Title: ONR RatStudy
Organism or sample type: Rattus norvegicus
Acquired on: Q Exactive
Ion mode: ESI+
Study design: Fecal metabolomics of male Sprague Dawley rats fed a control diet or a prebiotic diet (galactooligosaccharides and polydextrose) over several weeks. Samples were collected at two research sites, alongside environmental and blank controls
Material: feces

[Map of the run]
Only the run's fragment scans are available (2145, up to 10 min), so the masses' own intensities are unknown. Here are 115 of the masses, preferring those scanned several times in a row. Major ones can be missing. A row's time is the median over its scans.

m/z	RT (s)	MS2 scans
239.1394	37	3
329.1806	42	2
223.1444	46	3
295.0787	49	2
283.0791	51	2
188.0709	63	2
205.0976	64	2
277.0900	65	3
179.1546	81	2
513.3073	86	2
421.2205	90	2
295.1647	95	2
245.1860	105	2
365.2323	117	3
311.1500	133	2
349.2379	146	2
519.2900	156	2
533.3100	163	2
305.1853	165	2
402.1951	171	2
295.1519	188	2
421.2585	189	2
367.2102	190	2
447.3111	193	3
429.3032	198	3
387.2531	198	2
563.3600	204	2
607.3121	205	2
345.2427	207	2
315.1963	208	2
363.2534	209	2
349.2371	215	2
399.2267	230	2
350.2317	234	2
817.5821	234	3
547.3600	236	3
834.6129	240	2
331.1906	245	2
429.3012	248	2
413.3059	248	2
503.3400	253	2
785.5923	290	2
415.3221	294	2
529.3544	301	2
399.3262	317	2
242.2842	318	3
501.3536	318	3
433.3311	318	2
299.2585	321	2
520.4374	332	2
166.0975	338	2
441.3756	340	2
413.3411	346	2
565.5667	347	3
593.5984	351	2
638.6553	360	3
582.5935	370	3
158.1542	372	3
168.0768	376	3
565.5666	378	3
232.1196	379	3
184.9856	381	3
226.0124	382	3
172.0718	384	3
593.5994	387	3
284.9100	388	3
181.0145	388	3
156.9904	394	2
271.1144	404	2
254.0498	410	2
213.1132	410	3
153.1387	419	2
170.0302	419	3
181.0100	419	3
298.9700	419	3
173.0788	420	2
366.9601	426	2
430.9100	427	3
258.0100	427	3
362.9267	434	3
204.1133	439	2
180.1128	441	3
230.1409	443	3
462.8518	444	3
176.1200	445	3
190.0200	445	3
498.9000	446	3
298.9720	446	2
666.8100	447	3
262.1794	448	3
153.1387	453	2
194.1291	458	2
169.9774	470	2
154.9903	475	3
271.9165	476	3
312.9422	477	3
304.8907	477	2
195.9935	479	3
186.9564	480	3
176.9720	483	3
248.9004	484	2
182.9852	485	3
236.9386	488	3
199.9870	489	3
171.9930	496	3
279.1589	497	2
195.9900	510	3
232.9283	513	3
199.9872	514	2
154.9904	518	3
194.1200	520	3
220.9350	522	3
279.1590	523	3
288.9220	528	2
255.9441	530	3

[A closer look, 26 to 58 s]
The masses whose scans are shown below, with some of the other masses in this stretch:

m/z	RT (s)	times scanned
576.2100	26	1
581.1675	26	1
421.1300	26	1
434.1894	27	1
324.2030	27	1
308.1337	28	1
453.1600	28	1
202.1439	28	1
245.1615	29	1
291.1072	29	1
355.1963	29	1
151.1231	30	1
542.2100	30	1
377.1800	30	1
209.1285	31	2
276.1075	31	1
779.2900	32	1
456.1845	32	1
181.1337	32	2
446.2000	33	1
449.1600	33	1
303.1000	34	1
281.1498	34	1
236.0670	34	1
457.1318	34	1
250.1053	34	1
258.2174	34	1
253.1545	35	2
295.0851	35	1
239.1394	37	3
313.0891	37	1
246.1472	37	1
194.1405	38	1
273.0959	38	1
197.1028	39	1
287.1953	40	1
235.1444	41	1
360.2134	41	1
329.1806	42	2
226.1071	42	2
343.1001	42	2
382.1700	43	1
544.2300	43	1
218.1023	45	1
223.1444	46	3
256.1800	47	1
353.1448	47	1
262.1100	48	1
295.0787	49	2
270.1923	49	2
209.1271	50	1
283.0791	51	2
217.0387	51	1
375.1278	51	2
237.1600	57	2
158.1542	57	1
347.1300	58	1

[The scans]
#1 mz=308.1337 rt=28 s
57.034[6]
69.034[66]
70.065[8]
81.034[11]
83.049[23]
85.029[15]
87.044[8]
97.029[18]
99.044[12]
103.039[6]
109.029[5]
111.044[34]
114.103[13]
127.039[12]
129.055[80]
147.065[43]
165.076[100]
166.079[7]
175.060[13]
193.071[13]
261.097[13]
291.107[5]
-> Ion formula probably C12H22NO8+. (p = 0.77).
Annotated peaks: 291.107 C12H19O8+; 261.097 C11H17O7+; 193.071 C7H13O6+; 175.060 C7H11O5+; 165.076 C6H13O5+; 147.065 C6H11O4+; 129.055 C6H9O3+; 127.039 C6H7O3+; 111.044 C6H7O2+; 109.029 C6H5O2+; 103.039 C4H7O3+; 99.044 C5H7O2+; 97.029 C5H5O2+; 87.044 C4H7O2+; 85.029 C4H5O2+; 83.049 C5H7O+; 81.034 C5H5O+; 69.034 C4H5O+; 57.034 C3H5O+

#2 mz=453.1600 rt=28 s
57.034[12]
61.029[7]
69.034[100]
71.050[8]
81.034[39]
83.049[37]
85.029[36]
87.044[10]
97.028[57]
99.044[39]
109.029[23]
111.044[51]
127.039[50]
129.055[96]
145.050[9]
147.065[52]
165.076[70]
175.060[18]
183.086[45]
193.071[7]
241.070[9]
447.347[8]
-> The ion is C18H29O13+. (p = 0.92).
Annotated peaks: 241.070 C11H13O6+; 193.071 C7H13O6+; 183.086 C6H15O6+; 175.060 C7H11O5+; 165.076 C6H13O5+; 147.065 C6H11O4+; 145.050 C6H9O4+; 129.055 C6H9O3+; 127.039 C6H7O3+; 111.044 C6H7O2+; 109.029 C6H5O2+; 99.044 C5H7O2+; 97.028 C5H5O2+; 87.044 C4H7O2+; 85.029 C4H5O2+; 83.049 C5H7O+; 81.034 C5H5O+; 71.050 C4H7O+; 69.034 C4H5O+; 61.029 C2H5O2+; 57.034 C3H5O+

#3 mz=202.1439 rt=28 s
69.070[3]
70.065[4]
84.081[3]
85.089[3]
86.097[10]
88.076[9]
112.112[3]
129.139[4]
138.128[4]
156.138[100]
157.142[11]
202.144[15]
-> C10H20NO3+; most likely C10H19NO3 as [M+H]+. No structure assigned. (p = 0.99).
Annotated peaks: 202.144 C10H20NO3+ precursor; 156.138 C9H18NO+; 88.076 C4H10NO+; 86.097 C5H12N+; 70.065 C4H8N+
Possible structures for C10H19NO3 [M+H]+ (probability): 8% CC(=O)C(C)NC(CC(C)C)C(=O)O (in silico); 7% CCC(C)C(NC(C)C(C)=O)C(=O)O (in silico); 85% something else

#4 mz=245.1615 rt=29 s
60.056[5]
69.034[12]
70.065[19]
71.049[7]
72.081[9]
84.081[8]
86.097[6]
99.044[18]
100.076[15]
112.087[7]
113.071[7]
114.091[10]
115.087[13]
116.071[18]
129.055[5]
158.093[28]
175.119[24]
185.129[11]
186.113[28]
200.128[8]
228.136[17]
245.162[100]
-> Tentative: C4:0 N-Acyl Arginine (C10H20N4O3, [M+H]+), CCCC(=O)NC(CCCN=C(N)N)C(=O)O, or a close isomer.
Annotated peaks: 245.162 C10H21N4O3+ precursor; 186.113 C9H16NO3+; 185.129 C9H17N2O2+; 175.119 C6H15N4O2+; 158.093 C6H12N3O2+; 116.071 C5H10NO2+; 115.087 C5H11N2O+; 113.071 C5H9N2O+; 112.087 C5H10N3+; 72.081 C4H10N+; 71.049 C4H7O+; 70.065 C4H8N+

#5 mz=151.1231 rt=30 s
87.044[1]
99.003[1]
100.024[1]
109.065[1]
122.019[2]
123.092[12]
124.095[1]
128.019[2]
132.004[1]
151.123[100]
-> The ion is C9H15N2+. (p = 0.93).
Annotated peaks: 151.123 C9H15N2+ precursor; 123.092 C7H11N2+

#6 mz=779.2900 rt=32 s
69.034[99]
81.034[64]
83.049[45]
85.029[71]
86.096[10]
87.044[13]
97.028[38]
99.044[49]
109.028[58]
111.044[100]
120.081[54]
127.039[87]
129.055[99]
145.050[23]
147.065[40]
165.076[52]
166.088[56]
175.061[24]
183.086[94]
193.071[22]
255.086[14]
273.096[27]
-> By mass alone: 120.081 C8H10N+, 87.044 C4H7O2+, 86.096 C5H12N+, 85.029 C4H5O2+, 69.034 C4H5O+. Often a marker: 120.081 (phenylalanine immonium); isomers are possible. Formula: undetermined. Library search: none.

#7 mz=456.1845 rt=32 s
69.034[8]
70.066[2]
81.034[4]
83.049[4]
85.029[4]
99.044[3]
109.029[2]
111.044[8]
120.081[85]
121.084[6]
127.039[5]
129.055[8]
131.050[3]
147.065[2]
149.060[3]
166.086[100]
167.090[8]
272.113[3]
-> Ion formula probably C21H30NO10+. (p = 0.82). Class: Carboxylic acids and derivatives.
Annotated peaks: 166.086 C9H12NO2+; 129.055 C6H9O3+; 127.039 C6H7O3+; 120.081 C8H10N+; 111.044 C6H7O2+; 85.029 C4H5O2+; 69.034 C4H5O+

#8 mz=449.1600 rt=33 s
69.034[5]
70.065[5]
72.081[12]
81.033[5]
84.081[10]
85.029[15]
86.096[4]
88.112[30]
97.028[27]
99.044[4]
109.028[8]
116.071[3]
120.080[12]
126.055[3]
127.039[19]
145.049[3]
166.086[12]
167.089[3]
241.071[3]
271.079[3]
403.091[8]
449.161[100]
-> By mass alone: 120.080 C8H10N+, 116.071 C5H10NO2+, 88.112 C5H14N+, 86.096 C5H12N+, 85.029 C4H5O2+, 84.081 C5H10N+, 72.081 C4H10N+, 70.065 C4H8N+. Often a marker: 120.080 (phenylalanine immonium), 84.081 (lysine or pipecolate immonium), 70.065 (proline immonium); isomers are possible. Tentative formulas, best first: C18H29N2O9S+, score 0.09. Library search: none.

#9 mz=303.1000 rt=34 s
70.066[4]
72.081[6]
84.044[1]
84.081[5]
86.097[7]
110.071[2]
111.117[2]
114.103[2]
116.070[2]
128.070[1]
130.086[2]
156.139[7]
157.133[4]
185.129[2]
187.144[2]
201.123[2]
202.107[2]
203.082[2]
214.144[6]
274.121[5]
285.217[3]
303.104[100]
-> By mass alone: 116.070 C5H10NO2+, 111.117 C8H15+, 86.097 C5H12N+, 84.081 C5H10N+, 84.044 C4H6NO+, 72.081 C4H10N+, 70.066 C4H8N+. Often a marker: 86.097 (leucine or isoleucine immonium), 84.081 (lysine or pipecolate immonium), 84.044 (glutamate or glutamine fragment); isomers are possible. Formula: undetermined. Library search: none.

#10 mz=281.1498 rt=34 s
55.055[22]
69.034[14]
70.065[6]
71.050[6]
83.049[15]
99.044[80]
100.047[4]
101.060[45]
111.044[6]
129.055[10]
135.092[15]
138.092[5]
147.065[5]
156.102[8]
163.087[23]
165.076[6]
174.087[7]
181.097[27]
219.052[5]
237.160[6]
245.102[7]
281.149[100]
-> C14H21N2O4+; most likely C14H20N2O4 as [M+H]+. No structure assigned. (p = 0.73).
Annotated peaks: 281.149 C14H21N2O4+ precursor; 237.160 C13H21N2O2+; 181.097 C9H13N2O2+; 163.087 C9H11N2O+; 156.102 C8H14NO2+; 147.065 C6H11O4+; 138.092 C8H12NO+; 135.092 C8H11N2+; 129.055 C6H9O3+; 111.044 C6H7O2+; 101.060 C5H9O2+; 99.044 C5H7O2+; 83.049 C5H7O+; 71.050 C4H7O+; 70.065 C4H8N+; 69.034 C4H5O+; 55.055 C4H7+

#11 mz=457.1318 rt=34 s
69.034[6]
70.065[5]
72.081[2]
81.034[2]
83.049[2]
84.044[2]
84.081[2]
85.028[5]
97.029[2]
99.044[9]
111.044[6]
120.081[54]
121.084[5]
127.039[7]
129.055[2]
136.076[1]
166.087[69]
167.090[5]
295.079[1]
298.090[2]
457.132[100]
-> By mass alone: 120.081 C8H10N+, 85.028 C4H5O2+, 70.065 C4H8N+, 69.034 C4H5O+. Often a marker: 120.081 (phenylalanine immonium); isomers are possible. Formula: undetermined. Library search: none.

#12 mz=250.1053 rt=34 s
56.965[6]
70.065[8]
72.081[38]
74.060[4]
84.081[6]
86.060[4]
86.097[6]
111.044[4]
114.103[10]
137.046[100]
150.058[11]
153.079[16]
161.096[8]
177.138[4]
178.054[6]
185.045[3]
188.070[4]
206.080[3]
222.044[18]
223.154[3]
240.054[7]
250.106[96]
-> The ion is C11H17NNaO4+. This ion alone may not settle the call.

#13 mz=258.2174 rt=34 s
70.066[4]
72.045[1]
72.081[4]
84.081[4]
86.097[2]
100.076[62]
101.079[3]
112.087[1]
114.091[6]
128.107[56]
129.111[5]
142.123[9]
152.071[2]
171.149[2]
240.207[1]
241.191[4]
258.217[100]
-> C13H28N3O2+; most likely C13H27N3O2 as [M+H]+. No structure assigned. (p = 0.86).
Annotated peaks: 258.217 C13H28N3O2+ precursor; 241.191 C13H25N2O2+; 142.123 C8H16NO+; 128.107 C7H14NO+; 114.091 C6H12NO+; 100.076 C5H10NO+; 84.081 C5H10N+; 72.081 C4H10N+; 70.066 C4H8N+
Possible structures for C13H27N3O2 [M+H]+ (probability): 12% CCCC(=O)NCCCCNCCCNC(C)=O (in silico); 7% CCCC(=O)NCCCNCCCCNC(C)=O (in silico); 81% something else

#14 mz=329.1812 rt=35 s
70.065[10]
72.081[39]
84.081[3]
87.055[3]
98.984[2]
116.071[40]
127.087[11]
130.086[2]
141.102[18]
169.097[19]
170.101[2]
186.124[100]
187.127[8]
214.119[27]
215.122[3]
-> Tentatively Asn-Val-Pro, CC(C)C(NC(=O)C(N)CC(N)=O)C(=O)N1CCCC1C(=O)O or a related isomer (C14H24N4O5, [M+H]+). (p = 0.61). Class: Carboxylic acids and derivatives.
Annotated peaks: 214.119 C9H16N3O3+; 186.124 C8H16N3O2+; 169.097 C8H13N2O2+; 141.102 C7H13N2O+; 127.087 C6H11N2O+; 116.071 C5H10NO2+; 72.081 C4H10N+; 70.065 C4H8N+

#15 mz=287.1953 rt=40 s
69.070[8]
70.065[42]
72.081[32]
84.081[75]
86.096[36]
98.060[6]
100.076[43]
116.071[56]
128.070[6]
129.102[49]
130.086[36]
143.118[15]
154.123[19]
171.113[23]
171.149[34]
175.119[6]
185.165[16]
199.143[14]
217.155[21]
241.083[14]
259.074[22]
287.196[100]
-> C14H27N2O4+; most likely C14H26N2O4 as [M+H]+. No structure assigned. (p = 0.72). Class: Carboxylic acids and derivatives.
Annotated peaks: 287.196 C14H27N2O4+ precursor; 217.155 C10H21N2O3+; 199.143 C10H19N2O2+; 185.165 C10H21N2O+; 171.149 C9H19N2O+; 171.113 C8H15N2O2+; 154.123 C9H16NO+; 143.118 C7H15N2O+; 130.086 C6H12NO2+; 129.102 C6H13N2O+; 128.070 C6H10NO2+; 116.071 C5H10NO2+; 100.076 C5H10NO+; 98.060 C5H8NO+; 86.096 C5H12N+; 84.081 C5H10N+; 72.081 C4H10N+; 70.065 C4H8N+; 69.070 C5H9+

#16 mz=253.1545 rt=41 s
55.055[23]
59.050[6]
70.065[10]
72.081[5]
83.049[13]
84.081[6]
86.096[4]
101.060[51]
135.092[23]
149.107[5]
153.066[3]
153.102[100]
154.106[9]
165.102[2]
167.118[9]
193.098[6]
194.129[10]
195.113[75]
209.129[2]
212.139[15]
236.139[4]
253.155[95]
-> The ion is C13H21N2O3+. (p = 0.97).
Annotated peaks: 253.155 C13H21N2O3+ precursor; 195.113 C10H15N2O2+; 193.098 C10H13N2O2+; 167.118 C9H15N2O+; 153.102 C8H13N2O+; 149.107 C9H13N2+; 135.092 C8H11N2+; 101.060 C5H9O2+; 86.096 C5H12N+; 84.081 C5H10N+; 83.049 C5H7O+; 72.081 C4H10N+; 70.065 C4H8N+; 59.050 C3H7O+; 55.055 C4H7+

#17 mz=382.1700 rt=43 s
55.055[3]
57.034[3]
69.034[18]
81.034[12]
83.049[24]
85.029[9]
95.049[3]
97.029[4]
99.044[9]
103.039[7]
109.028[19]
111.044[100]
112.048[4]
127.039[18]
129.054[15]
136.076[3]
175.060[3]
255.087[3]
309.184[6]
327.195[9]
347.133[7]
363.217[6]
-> C15H28NO10+; most likely C15H24O10 as [M+NH4]+. No structure assigned. (p = 0.92).
Annotated peaks: 347.133 C15H23O9+; 129.054 C6H9O3+; 127.039 C6H7O3+; 111.044 C6H7O2+; 109.028 C6H5O2+; 103.039 C4H7O3+; 99.044 C5H7O2+; 85.029 C4H5O2+; 83.049 C5H7O+; 81.034 C5H5O+; 69.034 C4H5O+

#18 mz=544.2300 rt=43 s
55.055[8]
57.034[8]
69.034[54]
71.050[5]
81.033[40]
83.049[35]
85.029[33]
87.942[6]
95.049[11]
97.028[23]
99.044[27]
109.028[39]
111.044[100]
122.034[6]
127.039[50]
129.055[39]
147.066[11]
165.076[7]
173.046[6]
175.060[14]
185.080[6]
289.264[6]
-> By mass alone: 85.029 C4H5O2+, 71.050 C4H7O+, 69.034 C4H5O+, 57.034 C3H5O+, 55.055 C4H7+. Formula: undetermined. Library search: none.

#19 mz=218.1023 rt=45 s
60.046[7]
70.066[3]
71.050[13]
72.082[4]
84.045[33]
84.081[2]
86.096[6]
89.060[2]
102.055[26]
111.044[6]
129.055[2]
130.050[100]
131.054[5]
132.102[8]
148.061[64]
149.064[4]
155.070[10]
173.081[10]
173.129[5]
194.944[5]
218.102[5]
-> C9H16NO5+; most likely C9H15NO5 as [M+H]+. No structure assigned. (p = 0.96). Class: Carboxylic acids and derivatives.
Annotated peaks: 218.102 C9H16NO5+ precursor; 173.081 C8H13O4+; 155.070 C8H11O3+; 148.061 C5H10NO4+; 132.102 C6H14NO2+; 130.050 C5H8NO3+; 111.044 C6H7O2+; 102.055 C4H8NO2+; 86.096 C5H12N+; 84.045 C4H6NO+; 71.050 C4H7O+
Possible structures for C9H15NO5 [M+H]+ (probability): 42% 2-(butanoylamino)pentanedioic acid, CCCC(=O)NC(CCC(=O)O)C(=O)O; 58% something else

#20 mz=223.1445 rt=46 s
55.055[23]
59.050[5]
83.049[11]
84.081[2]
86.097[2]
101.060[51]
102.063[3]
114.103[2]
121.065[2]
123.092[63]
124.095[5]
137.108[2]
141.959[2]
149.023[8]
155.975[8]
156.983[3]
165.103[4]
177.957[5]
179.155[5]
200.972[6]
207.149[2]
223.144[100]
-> The ion is C12H19N2O2+. (p = 0.97).
Annotated peaks: 223.144 C12H19N2O2+ precursor; 179.155 C11H19N2+; 165.103 C9H13N2O+; 123.092 C7H11N2+; 101.060 C5H9O2+; 83.049 C5H7O+; 59.050 C3H7O+; 55.055 C4H7+

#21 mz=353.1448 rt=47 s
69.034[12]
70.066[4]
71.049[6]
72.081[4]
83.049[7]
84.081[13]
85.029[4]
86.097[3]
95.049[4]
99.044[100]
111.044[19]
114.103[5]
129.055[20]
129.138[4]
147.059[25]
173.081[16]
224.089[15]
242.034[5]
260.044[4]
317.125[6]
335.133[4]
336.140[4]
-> Neutral losses: C6H12O6 to 173.081. By mass alone: 129.055 C6H9O3+, 84.081 C5H10N+, 71.049 C4H7O+, 69.034 C4H5O+. Tentative formulas, best first: C15H21N4O6+, score 0.08. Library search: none.

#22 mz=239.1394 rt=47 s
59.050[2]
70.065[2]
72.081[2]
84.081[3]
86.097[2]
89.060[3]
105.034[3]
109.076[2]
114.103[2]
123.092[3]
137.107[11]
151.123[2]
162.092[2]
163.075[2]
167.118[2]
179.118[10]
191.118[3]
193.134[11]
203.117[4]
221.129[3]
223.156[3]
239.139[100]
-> C12H19N2O3+; most likely C12H18N2O3 as [M+H]+. No structure assigned. (p = 0.71).
Annotated peaks: 239.139 C12H19N2O3+ precursor; 221.129 C12H17N2O2+; 203.117 C12H15N2O+; 193.134 C11H17N2O+; 191.118 C11H15N2O+; 179.118 C10H15N2O+; 167.118 C9H15N2O+; 163.075 C10H11O2+; 162.092 C10H12NO+; 151.123 C9H15N2+; 137.107 C8H13N2+; 123.092 C7H11N2+; 109.076 C6H9N2+; 105.034 C7H5O+; 86.097 C5H12N+; 84.081 C5H10N+; 72.081 C4H10N+; 70.065 C4H8N+; 59.050 C3H7O+

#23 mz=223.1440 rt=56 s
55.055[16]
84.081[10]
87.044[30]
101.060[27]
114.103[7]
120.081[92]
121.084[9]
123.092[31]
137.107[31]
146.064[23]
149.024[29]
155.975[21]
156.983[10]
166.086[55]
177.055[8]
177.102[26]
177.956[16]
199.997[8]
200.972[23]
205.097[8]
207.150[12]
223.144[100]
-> The ion is C12H19N2O2+. A better scan would help confirm this. (p = 0.95).
Annotated peaks: 223.144 C12H19N2O2+ precursor; 177.102 C10H13N2O+; 166.086 C9H12NO2+; 137.107 C8H13N2+; 123.092 C7H11N2+; 120.081 C8H10N+; 101.060 C5H9O2+; 87.044 C4H7O2+; 84.081 C5H10N+; 55.055 C4H7+

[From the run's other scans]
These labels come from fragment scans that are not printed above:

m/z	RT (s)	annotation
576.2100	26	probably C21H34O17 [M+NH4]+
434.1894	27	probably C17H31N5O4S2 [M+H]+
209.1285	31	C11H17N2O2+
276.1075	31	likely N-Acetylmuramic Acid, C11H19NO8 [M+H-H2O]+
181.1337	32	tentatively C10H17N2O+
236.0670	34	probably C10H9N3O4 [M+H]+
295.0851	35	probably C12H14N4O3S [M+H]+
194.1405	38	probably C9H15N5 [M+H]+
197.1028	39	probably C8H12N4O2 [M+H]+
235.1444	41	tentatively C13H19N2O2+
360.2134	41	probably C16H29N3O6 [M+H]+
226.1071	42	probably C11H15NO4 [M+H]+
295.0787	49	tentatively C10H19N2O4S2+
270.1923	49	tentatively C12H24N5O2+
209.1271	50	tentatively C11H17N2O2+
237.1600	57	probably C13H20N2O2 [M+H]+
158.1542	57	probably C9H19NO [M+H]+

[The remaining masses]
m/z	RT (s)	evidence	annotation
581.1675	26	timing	probably [M+Na]+ of the molecule that gives 576.2100 (C21H34O17)
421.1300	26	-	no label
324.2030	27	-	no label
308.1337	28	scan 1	tentatively C12H22NO8+
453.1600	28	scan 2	C18H29O13+
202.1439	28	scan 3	probably C10H19NO3 [M+H]+
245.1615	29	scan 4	tentatively C4:0 N-Acyl Arginine or an isomer, C10H20N4O3 [M+H]+
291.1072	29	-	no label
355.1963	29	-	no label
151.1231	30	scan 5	C9H15N2+
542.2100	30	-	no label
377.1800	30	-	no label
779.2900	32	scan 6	no label
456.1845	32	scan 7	tentatively C21H30NO10+
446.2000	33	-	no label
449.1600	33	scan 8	no label
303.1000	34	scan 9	no label
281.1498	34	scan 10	probably C14H20N2O4 [M+H]+
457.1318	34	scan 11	no label
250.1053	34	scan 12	probably C11H17NNaO4+
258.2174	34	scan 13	probably C13H27N3O2 [M+H]+
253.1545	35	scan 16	C13H21N2O3+
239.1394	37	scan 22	probably C12H18N2O3 [M+H]+
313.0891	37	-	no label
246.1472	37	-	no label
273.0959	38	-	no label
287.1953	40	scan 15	probably C14H26N2O4 [M+H]+
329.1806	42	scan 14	tentatively Asn-Val-Pro or an isomer, C14H24N4O5 [M+H]+
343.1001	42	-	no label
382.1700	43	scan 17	probably C15H24O10 [M+NH4]+
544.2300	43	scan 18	no label
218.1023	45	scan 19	probably C9H15NO5 [M+H]+
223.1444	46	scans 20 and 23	C12H19N2O2+
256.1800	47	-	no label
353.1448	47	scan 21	no label
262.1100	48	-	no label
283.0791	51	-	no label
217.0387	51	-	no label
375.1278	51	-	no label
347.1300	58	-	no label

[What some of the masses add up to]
- At 26 s, 2 masses probably come from one molecule, C21H34O17: 576.2100 [M+NH4]+ and 581.1675 [M+Na]+.